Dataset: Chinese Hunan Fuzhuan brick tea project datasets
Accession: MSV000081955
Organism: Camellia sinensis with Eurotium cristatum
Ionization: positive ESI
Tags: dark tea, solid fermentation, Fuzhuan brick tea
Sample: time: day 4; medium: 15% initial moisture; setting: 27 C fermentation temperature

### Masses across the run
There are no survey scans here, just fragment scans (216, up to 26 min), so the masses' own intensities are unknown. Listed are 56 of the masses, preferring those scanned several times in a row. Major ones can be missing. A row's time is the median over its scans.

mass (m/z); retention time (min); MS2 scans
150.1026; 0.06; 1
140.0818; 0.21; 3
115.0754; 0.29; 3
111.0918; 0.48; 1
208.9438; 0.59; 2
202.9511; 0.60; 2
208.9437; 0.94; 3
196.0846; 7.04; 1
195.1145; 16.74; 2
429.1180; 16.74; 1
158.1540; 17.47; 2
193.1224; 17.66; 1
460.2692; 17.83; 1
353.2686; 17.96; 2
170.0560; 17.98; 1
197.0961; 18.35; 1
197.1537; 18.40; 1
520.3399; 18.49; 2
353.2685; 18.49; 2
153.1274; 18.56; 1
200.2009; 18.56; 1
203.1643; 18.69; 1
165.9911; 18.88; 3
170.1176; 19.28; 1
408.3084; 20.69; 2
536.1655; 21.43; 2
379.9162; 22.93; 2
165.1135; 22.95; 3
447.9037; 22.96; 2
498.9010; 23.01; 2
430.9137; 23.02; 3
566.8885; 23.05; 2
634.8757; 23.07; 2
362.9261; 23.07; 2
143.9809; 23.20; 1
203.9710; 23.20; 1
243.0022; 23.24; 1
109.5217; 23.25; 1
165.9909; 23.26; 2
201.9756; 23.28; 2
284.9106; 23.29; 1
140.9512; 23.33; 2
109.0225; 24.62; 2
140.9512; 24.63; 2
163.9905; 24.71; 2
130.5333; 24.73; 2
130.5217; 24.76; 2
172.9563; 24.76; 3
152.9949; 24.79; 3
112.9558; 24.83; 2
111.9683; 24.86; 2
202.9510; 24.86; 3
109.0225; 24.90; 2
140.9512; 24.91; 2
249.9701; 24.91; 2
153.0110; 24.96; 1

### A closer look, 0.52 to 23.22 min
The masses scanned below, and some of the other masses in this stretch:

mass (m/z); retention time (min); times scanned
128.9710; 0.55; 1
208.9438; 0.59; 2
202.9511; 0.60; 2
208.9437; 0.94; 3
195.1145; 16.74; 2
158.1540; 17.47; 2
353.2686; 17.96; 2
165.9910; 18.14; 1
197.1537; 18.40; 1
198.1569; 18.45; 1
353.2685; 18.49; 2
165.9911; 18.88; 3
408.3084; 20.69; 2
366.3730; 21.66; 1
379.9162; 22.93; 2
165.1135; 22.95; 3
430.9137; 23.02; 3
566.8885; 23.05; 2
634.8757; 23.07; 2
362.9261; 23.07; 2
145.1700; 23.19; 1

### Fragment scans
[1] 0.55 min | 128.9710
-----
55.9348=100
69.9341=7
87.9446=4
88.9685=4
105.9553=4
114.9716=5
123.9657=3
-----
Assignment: Likely inorganic or metal-containing ion. (p = 0.80)

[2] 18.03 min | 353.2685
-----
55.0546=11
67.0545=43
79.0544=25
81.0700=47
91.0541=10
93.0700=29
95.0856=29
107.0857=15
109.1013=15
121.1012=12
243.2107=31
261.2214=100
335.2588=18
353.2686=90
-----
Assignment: A weak lead: MG 18:3, C21H36O4, [M+H]+. (p = 0.57).
Annotated peaks: 55.0546 C4H7+; 67.0545 C5H7+; 79.0544 C6H7+; 81.0700 C6H9+; 91.0541 C7H7+; 93.0700 C7H9+; 95.0856 C7H11+; 107.0857 C8H11+; 109.1013 C8H13+; 121.1012 C9H13+; 243.2107 C18H27+; 261.2214 C18H29O+ loss of C3H8O3; 335.2588 C21H35O3+ loss of H2O; 353.2686 C21H37O4+ (precursor)

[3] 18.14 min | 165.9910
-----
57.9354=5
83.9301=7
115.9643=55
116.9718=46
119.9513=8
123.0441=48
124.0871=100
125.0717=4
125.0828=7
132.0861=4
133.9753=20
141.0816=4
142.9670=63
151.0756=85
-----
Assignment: Likely inorganic or metal-containing ion. A better scan would help confirm this. (p = 0.78)

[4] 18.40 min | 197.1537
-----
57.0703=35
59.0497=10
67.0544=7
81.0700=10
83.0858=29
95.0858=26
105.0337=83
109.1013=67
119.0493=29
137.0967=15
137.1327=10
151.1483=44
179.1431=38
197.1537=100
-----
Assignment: Composition C12H21O2+; not identified further. (p = 1.00).
Annotated peaks: 57.0703 C4H9+; 59.0497 C3H7O+; 67.0544 C5H7+; 81.0700 C6H9+; 83.0858 C6H11+; 95.0858 C7H11+; 109.1013 C8H13+ loss of C4H8O2; 137.0967 C9H13O+ loss of C3H8O; 137.1327 C10H17+ loss of C2H4O2; 151.1483 C11H19+ loss of CH2O2; 179.1431 C12H19O+ loss of H2O; 197.1537 C12H21O2+ (precursor)

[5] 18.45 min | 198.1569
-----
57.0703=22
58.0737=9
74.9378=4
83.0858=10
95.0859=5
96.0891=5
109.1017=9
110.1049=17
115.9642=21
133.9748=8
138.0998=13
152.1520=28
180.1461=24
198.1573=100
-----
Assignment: Composition C12H21O2+; not identified further. What was isolated is the M+1 isotope of that ion.

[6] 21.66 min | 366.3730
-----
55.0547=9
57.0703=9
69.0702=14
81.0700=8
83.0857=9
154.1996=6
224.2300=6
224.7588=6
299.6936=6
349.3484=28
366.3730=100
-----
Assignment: Composition C24H48NO+; not identified further.

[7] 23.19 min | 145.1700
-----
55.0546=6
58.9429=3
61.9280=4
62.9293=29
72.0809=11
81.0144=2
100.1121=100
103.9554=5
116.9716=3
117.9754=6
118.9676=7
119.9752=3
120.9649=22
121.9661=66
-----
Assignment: Best ion formula, uncertain: C8H21N2+. Some main peaks are unassigned, so the spectrum may be mixed.

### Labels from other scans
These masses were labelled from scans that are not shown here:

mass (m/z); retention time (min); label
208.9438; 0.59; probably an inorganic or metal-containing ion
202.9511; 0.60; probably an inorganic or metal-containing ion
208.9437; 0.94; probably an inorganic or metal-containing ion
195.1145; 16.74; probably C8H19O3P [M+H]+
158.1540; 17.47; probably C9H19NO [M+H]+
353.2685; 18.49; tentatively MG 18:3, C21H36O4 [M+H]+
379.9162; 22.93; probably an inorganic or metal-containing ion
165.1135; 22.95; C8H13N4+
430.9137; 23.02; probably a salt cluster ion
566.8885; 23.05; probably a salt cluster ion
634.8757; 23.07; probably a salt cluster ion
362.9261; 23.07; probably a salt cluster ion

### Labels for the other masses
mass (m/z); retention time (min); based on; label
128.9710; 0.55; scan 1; probably an inorganic or metal-containing ion
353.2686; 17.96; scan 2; tentatively MG 18:3, C21H36O4 [M+H]+
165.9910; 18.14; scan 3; probably an inorganic or metal-containing ion
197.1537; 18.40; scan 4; C12H21O2+
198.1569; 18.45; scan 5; perhaps an isotope peak of C12H21O2+
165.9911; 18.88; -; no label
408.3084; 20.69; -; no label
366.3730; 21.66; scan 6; probably C24H48NO+
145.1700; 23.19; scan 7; tentatively C8H21N2+ (the spectrum may be mixed)